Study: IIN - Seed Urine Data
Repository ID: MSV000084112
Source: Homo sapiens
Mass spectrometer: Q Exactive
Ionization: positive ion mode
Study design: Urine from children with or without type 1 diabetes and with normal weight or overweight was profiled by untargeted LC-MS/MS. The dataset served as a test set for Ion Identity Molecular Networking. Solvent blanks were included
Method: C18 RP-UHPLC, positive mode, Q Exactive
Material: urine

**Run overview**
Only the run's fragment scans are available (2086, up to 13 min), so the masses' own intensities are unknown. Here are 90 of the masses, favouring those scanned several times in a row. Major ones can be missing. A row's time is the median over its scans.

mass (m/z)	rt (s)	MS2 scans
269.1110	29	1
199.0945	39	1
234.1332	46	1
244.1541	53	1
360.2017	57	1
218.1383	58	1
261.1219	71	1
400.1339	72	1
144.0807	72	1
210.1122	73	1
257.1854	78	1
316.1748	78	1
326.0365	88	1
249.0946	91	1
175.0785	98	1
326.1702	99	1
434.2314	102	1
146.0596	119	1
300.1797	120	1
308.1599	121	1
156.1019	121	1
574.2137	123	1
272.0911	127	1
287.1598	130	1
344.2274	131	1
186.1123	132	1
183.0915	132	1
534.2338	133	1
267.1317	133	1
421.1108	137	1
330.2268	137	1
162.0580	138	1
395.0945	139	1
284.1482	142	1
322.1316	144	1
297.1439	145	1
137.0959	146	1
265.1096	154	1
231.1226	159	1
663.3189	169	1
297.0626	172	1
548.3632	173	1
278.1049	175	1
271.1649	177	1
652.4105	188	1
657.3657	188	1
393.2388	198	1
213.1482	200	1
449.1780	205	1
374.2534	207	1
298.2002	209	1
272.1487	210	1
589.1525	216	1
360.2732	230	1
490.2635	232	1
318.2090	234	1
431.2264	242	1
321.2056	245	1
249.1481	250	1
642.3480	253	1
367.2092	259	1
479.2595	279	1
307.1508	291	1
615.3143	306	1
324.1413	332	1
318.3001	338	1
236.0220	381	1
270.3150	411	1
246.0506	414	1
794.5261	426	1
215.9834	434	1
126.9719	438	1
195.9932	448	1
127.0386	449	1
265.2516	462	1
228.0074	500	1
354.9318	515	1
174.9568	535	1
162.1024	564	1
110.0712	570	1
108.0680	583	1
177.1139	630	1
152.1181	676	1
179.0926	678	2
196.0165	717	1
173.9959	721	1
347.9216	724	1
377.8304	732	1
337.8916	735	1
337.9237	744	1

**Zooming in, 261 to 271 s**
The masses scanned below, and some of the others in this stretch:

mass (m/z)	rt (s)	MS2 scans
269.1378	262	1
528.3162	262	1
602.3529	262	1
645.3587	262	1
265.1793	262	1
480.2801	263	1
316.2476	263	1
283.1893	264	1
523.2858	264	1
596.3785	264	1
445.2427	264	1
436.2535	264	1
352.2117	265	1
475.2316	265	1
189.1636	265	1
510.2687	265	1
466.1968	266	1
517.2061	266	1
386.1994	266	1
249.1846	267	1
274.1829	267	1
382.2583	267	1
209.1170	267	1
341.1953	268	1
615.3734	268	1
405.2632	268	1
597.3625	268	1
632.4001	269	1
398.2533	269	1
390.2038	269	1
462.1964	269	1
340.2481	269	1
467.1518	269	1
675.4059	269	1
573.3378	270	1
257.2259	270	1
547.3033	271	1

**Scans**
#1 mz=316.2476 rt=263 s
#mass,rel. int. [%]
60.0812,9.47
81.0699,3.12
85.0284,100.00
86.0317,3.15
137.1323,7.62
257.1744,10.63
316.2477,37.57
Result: [M+H]+ of CAR 10:0, C17H33NO4; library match, given at the level the spectrum supports. Branching and the place of the chain on the backbone are not determined.
Assigned peaks:
60.0812 = C3H10N+
81.0699 = C6H9+
85.0284 = C4H5O2+
257.1744 = C14H25O4+ loss of C3H9N
316.2477 = C17H34NO4+ precursor

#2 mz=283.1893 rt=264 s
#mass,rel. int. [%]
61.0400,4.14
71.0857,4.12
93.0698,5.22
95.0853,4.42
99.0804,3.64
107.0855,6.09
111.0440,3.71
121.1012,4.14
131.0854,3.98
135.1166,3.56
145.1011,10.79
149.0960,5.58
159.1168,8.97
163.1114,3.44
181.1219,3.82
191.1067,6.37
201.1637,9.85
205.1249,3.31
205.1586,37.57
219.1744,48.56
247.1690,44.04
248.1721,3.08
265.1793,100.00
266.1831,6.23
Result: Likely formula C16H26O4 ([M+H]+, ion C16H27O4+).
Assigned peaks:
71.0857 = C5H11+
93.0698 = C7H9+
95.0853 = C7H11+
107.0855 = C8H11+
121.1012 = C9H13+
145.1011 = C11H13+
149.0960 = C10H13O+
201.1637 = C15H21+
205.1586 = C14H21O+ loss of C2H6O3
219.1744 = C15H23O+ loss of CH2O2 + H2O
247.1690 = C16H23O2+ loss of 2 H2O
265.1793 = C16H25O3+ loss of H2O

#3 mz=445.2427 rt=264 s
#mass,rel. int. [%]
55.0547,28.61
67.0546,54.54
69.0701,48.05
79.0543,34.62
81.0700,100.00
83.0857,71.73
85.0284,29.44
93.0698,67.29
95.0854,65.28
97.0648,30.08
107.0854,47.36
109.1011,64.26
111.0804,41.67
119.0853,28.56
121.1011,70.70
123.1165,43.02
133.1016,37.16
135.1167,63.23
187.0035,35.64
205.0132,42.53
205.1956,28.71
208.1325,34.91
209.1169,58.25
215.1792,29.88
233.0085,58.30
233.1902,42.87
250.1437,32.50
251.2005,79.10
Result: The ion is C22H37O9+.
Assigned peaks:
55.0547 = C4H7+
67.0546 = C5H7+
69.0701 = C5H9+
79.0543 = C6H7+
81.0700 = C6H9+
83.0857 = C6H11+
85.0284 = C4H5O2+
93.0698 = C7H9+
95.0854 = C7H11+
97.0648 = C6H9O+
107.0854 = C8H11+
109.1011 = C8H13+
111.0804 = C7H11O+
119.0853 = C9H11+
121.1011 = C9H13+
123.1165 = C9H15+
133.1016 = C10H13+
135.1167 = C10H15+
205.1956 = C15H25+
209.1169 = C12H17O3+
215.1792 = C16H23+
233.1902 = C16H25O+
251.2005 = C16H27O2+

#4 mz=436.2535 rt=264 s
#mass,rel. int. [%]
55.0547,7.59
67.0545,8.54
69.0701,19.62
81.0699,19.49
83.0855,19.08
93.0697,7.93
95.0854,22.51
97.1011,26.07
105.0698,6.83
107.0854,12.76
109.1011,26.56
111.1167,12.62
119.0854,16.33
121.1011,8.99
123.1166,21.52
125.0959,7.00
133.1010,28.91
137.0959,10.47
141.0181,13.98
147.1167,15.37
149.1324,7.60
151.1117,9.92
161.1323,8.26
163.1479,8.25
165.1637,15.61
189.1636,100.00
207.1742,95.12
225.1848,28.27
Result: Likely formula C20H34O9 ([M+NH4]+, ion C20H38NO9+).
Assigned peaks:
55.0547 = C4H7+
67.0545 = C5H7+
69.0701 = C5H9+
81.0699 = C6H9+
83.0855 = C6H11+
93.0697 = C7H9+
95.0854 = C7H11+
97.1011 = C7H13+
105.0698 = C8H9+
107.0854 = C8H11+
109.1011 = C8H13+
111.1167 = C8H15+
119.0854 = C9H11+
121.1011 = C9H13+
123.1166 = C9H15+
125.0959 = C8H13O+
133.1010 = C10H13+
137.0959 = C9H13O+
141.0181 = C6H5O4+
147.1167 = C11H15+
149.1324 = C11H17+
151.1117 = C10H15O+
161.1323 = C12H17+
163.1479 = C12H19+
165.1637 = C12H21+
189.1636 = C14H21+
207.1742 = C14H23O+
225.1848 = C14H25O2+

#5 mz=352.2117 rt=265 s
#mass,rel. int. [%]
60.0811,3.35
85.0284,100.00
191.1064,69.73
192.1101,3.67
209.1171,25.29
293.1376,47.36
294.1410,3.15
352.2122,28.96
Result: The ion is C19H30NO5+.
Assigned peaks:
85.0284 = C4H5O2+
191.1064 = C12H15O2+
209.1171 = C12H17O3+
293.1376 = C16H21O5+ loss of C3H9N
352.2122 = C19H30NO5+ precursor

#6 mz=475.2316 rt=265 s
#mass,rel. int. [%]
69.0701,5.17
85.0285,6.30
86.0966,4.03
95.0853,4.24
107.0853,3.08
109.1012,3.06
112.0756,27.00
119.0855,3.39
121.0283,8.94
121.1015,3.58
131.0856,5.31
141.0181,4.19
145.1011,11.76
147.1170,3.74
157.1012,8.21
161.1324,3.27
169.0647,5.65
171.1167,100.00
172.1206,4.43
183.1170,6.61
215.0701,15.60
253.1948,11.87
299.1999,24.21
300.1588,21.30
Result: Likely formula C26H34O8 ([M+H]+, ion C26H35O8+).
Assigned peaks:
69.0701 = C5H9+
85.0285 = C4H5O2+
95.0853 = C7H11+
121.0283 = C7H5O2+
131.0856 = C10H11+
141.0181 = C6H5O4+
145.1011 = C11H13+
157.1012 = C12H13+
169.0647 = C12H9O+
171.1167 = C13H15+
183.1170 = C14H15+
215.0701 = C13H11O3+
253.1948 = C19H25+
299.1999 = C20H27O2+

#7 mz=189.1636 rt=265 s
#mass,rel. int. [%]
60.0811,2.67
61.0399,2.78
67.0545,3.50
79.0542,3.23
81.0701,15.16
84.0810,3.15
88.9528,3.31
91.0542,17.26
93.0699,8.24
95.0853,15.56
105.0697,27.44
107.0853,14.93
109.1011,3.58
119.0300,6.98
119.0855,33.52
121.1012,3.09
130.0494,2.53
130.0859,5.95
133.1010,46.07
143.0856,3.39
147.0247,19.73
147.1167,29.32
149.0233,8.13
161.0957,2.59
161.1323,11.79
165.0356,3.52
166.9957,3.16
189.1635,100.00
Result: The ion is C14H21+. Possibly formed in the source.
Assigned peaks:
67.0545 = C5H7+
79.0542 = C6H7+
81.0701 = C6H9+
91.0542 = C7H7+ loss of C7H14
93.0699 = C7H9+ loss of C7H12
95.0853 = C7H11+ loss of C7H10
105.0697 = C8H9+ loss of C6H12
107.0853 = C8H11+ loss of C6H10
109.1011 = C8H13+ loss of C6H8
119.0855 = C9H11+ loss of C5H10
121.1012 = C9H13+ loss of C5H8
133.1010 = C10H13+ loss of C4H8
147.1167 = C11H15+ loss of C3H6
161.1323 = C12H17+ loss of C2H4
189.1635 = C14H21+ precursor

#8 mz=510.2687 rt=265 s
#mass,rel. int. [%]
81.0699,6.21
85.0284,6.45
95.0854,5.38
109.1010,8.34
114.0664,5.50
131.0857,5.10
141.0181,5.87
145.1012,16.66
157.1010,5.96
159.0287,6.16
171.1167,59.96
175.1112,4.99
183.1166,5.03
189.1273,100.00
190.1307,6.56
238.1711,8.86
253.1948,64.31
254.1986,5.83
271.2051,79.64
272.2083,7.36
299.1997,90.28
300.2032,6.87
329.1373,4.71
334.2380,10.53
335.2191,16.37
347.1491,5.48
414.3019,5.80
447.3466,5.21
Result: Likely formula C26H36O9 ([M+NH4]+, ion C26H40NO9+). Likely class: Prenol lipids.
Assigned peaks:
81.0699 = C6H9+
85.0284 = C4H5O2+
95.0854 = C7H11+
109.1010 = C8H13+
131.0857 = C10H11+
141.0181 = C6H5O4+
145.1012 = C11H13+
157.1010 = C12H13+
159.0287 = C6H7O5+
171.1167 = C13H15+
175.1112 = C12H15O+
183.1166 = C14H15+
189.1273 = C13H17O+
253.1948 = C19H25+
271.2051 = C19H27O+
299.1997 = C20H27O2+
334.2380 = C20H32NO3+
347.1491 = C19H23O6+

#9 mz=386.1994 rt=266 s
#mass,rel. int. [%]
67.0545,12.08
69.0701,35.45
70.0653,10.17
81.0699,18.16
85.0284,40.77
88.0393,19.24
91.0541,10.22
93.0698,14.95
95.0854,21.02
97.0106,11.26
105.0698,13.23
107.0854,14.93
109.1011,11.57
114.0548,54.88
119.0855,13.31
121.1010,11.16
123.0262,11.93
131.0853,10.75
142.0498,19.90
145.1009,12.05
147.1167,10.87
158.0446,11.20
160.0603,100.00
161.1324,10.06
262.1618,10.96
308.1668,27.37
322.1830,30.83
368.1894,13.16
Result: Best ion formula, uncertain: C19H32NO5S+.
Assigned peaks:
67.0545 = C5H7+
69.0701 = C5H9+
70.0653 = C4H8N+
81.0699 = C6H9+
85.0284 = C4H5O2+
88.0393 = C3H6NO2+
91.0541 = C7H7+
93.0698 = C7H9+
95.0854 = C7H11+
97.0106 = C5H5S+
105.0698 = C8H9+
107.0854 = C8H11+
109.1011 = C8H13+
114.0548 = C5H8NO2+
119.0855 = C9H11+
121.1010 = C9H13+
123.0262 = C7H7S+
131.0853 = C10H11+
142.0498 = C6H8NO3+
145.1009 = C11H13+
147.1167 = C11H15+
158.0446 = C6H8NO4+
160.0603 = C6H10NO4+
161.1324 = C12H17+
262.1618 = C16H24NS+
308.1668 = C17H26NO2S+ loss of C2H6O3
322.1830 = C18H28NO2S+ loss of CH2O2 + H2O
368.1894 = C19H30NO4S+ loss of H2O

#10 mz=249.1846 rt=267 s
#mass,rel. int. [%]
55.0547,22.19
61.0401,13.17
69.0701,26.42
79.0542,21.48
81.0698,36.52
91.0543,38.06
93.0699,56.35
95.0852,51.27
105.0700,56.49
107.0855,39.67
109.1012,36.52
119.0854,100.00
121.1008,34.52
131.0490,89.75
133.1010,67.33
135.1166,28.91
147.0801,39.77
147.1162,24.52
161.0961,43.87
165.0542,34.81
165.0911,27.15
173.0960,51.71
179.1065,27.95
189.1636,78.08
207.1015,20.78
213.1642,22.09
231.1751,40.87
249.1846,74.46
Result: The ion is C16H25O2+.
Assigned peaks:
55.0547 = C4H7+
69.0701 = C5H9+
79.0542 = C6H7+
81.0698 = C6H9+
91.0543 = C7H7+
93.0699 = C7H9+
95.0852 = C7H11+
105.0700 = C8H9+
107.0855 = C8H11+
109.1012 = C8H13+
119.0854 = C9H11+
121.1008 = C9H13+
131.0490 = C9H7O+
133.1010 = C10H13+
135.1166 = C10H15+
147.0801 = C10H11O+
147.1162 = C11H15+
161.0961 = C11H13O+ loss of C5H12O
165.0911 = C10H13O2+ loss of C6H12
179.1065 = C11H15O2+ loss of C5H10
189.1636 = C14H21+ loss of C2H4O2
213.1642 = C16H21+ loss of 2 H2O
231.1751 = C16H23O+ loss of H2O
249.1846 = C16H25O2+ precursor

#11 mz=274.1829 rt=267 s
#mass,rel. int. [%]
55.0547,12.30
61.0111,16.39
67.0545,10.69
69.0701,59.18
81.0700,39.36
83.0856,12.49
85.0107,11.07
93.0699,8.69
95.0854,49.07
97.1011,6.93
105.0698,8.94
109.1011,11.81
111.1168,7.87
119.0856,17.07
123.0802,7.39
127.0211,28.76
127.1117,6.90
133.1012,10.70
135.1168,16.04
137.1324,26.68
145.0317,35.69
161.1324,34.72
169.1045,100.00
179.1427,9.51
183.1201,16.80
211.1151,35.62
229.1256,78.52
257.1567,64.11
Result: The ion is C14H28NO2S+.
Assigned peaks:
55.0547 = C4H7+
61.0111 = C2H5S+
67.0545 = C5H7+
69.0701 = C5H9+
81.0700 = C6H9+
83.0856 = C6H11+
85.0107 = C4H5S+
93.0699 = C7H9+
95.0854 = C7H11+
97.1011 = C7H13+
105.0698 = C8H9+
109.1011 = C8H13+
111.1168 = C8H15+
119.0856 = C9H11+
123.0802 = C8H11O+
127.0211 = C6H7OS+
127.1117 = C8H15O+
133.1012 = C10H13+
135.1168 = C10H15+
137.1324 = C10H17+
145.0317 = C6H9O2S+
161.1324 = C12H17+
169.1045 = C10H17S+
179.1427 = C12H19O+
183.1201 = C11H19S+ loss of C3H9NO2
211.1151 = C12H19OS+
229.1256 = C12H21O2S+ loss of C2H7N
257.1567 = C14H25O2S+ loss of NH3

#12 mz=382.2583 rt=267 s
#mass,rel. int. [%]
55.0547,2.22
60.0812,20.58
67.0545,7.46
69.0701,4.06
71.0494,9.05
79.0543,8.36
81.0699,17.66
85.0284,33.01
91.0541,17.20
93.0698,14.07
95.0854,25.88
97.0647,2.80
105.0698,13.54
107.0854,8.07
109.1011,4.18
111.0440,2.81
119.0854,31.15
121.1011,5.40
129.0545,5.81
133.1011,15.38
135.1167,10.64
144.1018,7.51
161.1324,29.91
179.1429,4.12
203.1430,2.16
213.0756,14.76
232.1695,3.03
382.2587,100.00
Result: acylcarnitine; CAR 14:3;O; C21H35NO5; [M+H]+.
Assigned peaks:
55.0547 = C4H7+
60.0812 = C3H10N+
67.0545 = C5H7+
69.0701 = C5H9+
71.0494 = C4H7O+
79.0543 = C6H7+
81.0699 = C6H9+
85.0284 = C4H5O2+
91.0541 = C7H7+
93.0698 = C7H9+
95.0854 = C7H11+
97.0647 = C6H9O+
105.0698 = C8H9+
107.0854 = C8H11+
109.1011 = C8H13+
111.0440 = C6H7O2+
119.0854 = C9H11+
121.1011 = C9H13+
129.0545 = C6H9O3+
133.1011 = C10H13+
135.1167 = C10H15+
144.1018 = C7H14NO2+
161.1324 = C12H17+
179.1429 = C12H19O+
203.1430 = C14H19O+
213.0756 = C10H13O5+
232.1695 = C15H22NO+
382.2587 = C21H36NO5+ precursor

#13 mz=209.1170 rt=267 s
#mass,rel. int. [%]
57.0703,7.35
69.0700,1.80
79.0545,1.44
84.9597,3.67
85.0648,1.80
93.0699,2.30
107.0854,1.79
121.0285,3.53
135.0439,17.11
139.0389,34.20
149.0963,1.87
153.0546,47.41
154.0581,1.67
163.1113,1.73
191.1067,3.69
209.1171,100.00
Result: The ion is C12H17O3+.
Assigned peaks:
57.0703 = C4H9+
93.0699 = C7H9+
121.0285 = C7H5O2+ loss of C5H12O
135.0439 = C8H7O2+ loss of C4H10O
139.0389 = C7H7O3+ loss of C5H10
153.0546 = C8H9O3+ loss of C4H8
191.1067 = C12H15O2+ loss of H2O
209.1171 = C12H17O3+ precursor

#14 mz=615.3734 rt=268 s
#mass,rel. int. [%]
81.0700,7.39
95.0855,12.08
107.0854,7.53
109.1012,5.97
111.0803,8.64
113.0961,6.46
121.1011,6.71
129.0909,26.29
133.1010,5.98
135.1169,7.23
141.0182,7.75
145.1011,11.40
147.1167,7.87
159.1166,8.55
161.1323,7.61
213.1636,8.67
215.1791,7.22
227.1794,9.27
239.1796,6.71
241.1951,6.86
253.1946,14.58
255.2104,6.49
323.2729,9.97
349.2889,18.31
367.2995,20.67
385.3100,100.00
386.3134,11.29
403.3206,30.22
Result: Likely formula C32H54O11 ([M+H]+, ion C32H55O11+). Likely class: Steroids and steroid derivatives.
Assigned peaks:
81.0700 = C6H9+
95.0855 = C7H11+
107.0854 = C8H11+
109.1012 = C8H13+
111.0803 = C7H11O+
113.0961 = C7H13O+
121.1011 = C9H13+
129.0909 = C7H13O2+
133.1010 = C10H13+
135.1169 = C10H15+
141.0182 = C6H5O4+
145.1011 = C11H13+
147.1167 = C11H15+
159.1166 = C12H15+
161.1323 = C12H17+
213.1636 = C16H21+
215.1791 = C16H23+
227.1794 = C17H23+
239.1796 = C18H23+
241.1951 = C18H25+
253.1946 = C19H25+
255.2104 = C19H27+
323.2729 = C24H35+
385.3100 = C26H41O2+
403.3206 = C26H43O3+

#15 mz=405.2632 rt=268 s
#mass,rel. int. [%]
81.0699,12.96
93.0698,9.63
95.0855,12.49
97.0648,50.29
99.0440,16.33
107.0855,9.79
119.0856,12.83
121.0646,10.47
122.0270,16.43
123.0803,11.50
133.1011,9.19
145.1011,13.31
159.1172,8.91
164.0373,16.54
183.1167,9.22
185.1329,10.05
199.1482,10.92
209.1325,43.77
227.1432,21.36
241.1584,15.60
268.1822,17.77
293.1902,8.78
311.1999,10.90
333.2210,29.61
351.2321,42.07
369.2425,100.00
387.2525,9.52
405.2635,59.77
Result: The ion is C24H37O5+. Likely class: Steroids and steroid derivatives.
Assigned peaks:
81.0699 = C6H9+
93.0698 = C7H9+
95.0855 = C7H11+
97.0648 = C6H9O+
99.0440 = C5H7O2+
107.0855 = C8H11+
119.0856 = C9H11+
121.0646 = C8H9O+
123.0803 = C8H11O+
133.1011 = C10H13+
145.1011 = C11H13+
159.1172 = C12H15+
183.1167 = C14H15+
185.1329 = C14H17+
199.1482 = C15H19+
209.1325 = C16H17+
227.1432 = C16H19O+
241.1584 = C17H21O+
268.1822 = C19H24O+•
293.1902 = C21H25O+
311.1999 = C21H27O2+
333.2210 = C24H29O+
351.2321 = C24H31O2+ loss of 3 H2O
369.2425 = C24H33O3+ loss of 2 H2O
387.2525 = C24H35O4+ loss of H2O
405.2635 = C24H37O5+ precursor

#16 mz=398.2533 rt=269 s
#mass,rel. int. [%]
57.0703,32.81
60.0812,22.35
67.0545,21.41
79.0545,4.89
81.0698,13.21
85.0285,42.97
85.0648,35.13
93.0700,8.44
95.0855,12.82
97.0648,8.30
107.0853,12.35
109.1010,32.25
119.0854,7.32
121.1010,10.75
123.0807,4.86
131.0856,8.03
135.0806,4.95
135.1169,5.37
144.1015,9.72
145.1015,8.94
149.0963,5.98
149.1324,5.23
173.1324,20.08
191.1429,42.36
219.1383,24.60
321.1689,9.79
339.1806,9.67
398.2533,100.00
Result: CAR 14:3;O2, C21H35NO6, [M+H]+; acylcarnitine by its class-specific fragments. The places of the oxygens and of any double bond are not determined.
Assigned peaks:
57.0703 = C4H9+
60.0812 = C3H10N+
67.0545 = C5H7+
79.0545 = C6H7+
81.0698 = C6H9+
85.0285 = C4H5O2+
85.0648 = C5H9O+
93.0700 = C7H9+
95.0855 = C7H11+
97.0648 = C6H9O+
107.0853 = C8H11+
109.1010 = C8H13+
119.0854 = C9H11+
121.1010 = C9H13+
123.0807 = C8H11O+
131.0856 = C10H11+
135.0806 = C9H11O+
135.1169 = C10H15+
144.1015 = C7H14NO2+
145.1015 = C11H13+
149.0963 = C10H13O+
149.1324 = C11H17+
173.1324 = C13H17+
191.1429 = C13H19O+
219.1383 = C14H19O2+
321.1689 = C18H25O5+
339.1806 = C18H27O6+ loss of C3H9N
398.2533 = C21H36NO6+ precursor

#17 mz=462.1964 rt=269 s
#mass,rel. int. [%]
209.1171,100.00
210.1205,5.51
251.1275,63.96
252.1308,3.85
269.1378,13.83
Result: Likely formula C20H28O11 ([M+NH4]+, ion C20H32NO11+).
Assigned peaks:
209.1171 = C12H17O3+
251.1275 = C14H19O4+
269.1378 = C14H21O5+

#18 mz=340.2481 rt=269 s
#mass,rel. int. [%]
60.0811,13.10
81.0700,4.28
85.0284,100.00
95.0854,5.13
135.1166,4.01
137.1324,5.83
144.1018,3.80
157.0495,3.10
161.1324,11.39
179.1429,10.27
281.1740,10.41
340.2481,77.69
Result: Fragments are those of a acylcarnitine. Mass fits CAR 12:2, C19H33NO4, as [M+H]+.
Assigned peaks:
60.0811 = C3H10N+
81.0700 = C6H9+
85.0284 = C4H5O2+
95.0854 = C7H11+
135.1166 = C10H15+
137.1324 = C10H17+
161.1324 = C12H17+
179.1429 = C12H19O+
281.1740 = C16H25O4+ loss of C3H9N
340.2481 = C19H34NO4+ precursor

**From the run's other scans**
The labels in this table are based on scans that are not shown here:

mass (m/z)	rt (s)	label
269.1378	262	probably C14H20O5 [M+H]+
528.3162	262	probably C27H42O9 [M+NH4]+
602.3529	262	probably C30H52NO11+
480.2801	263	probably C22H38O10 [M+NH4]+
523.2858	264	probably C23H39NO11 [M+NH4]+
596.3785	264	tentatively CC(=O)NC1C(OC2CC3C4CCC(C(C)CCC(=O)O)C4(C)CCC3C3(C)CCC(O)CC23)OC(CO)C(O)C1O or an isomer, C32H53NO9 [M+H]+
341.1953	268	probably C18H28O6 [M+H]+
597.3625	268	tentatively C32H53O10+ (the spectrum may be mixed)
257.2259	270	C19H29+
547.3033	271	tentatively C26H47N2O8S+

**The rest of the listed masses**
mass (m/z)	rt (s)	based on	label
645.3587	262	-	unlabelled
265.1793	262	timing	probably [M+H-H2O]+ of the molecule that gives 283.1893 (C16H26O4)
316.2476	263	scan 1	putatively CAR 10:0, C17H33NO4 [M+H]+
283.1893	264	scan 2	probably C16H26O4 [M+H]+
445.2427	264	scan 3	C22H37O9+
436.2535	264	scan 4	probably C20H34O9 [M+NH4]+
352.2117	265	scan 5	C19H30NO5+
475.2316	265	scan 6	probably C26H34O8 [M+H]+
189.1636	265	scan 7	C14H21+
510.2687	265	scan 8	probably C26H36O9 [M+NH4]+
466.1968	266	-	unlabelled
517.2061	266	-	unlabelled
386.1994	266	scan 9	tentatively C19H32NO5S+
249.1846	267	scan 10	C16H25O2+
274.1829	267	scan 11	C14H28NO2S+
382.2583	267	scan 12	CAR 14:3;O, C21H35NO5 [M+H]+
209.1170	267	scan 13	C12H17O3+
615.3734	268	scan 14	probably C32H54O11 [M+H]+
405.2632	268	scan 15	C24H37O5+
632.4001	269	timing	probably [M+NH4]+ of the molecule that gives 615.3734 (C32H54O11)
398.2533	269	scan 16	CAR 14:3;O2, C21H35NO6 [M+H]+
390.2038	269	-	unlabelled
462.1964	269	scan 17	probably C20H28O11 [M+NH4]+
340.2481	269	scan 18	CAR 12:2, C19H33NO4 [M+H]+
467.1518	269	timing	probably [M+Na]+ of the molecule that gives 462.1964 (C20H28O11)
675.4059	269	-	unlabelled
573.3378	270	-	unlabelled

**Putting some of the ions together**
- At 264 s, 2 masses probably come from one molecule, C16H26O4: 283.1893 [M+H]+ and 265.1793 [M+H-H2O]+.
- At 268 s, 2 masses probably come from one molecule, C32H54O11: 615.3734 [M+H]+ and 632.4001 [M+NH4]+.
- At 269 s, 2 masses probably come from one molecule, C20H28O11: 462.1964 [M+NH4]+ and 467.1518 [M+Na]+.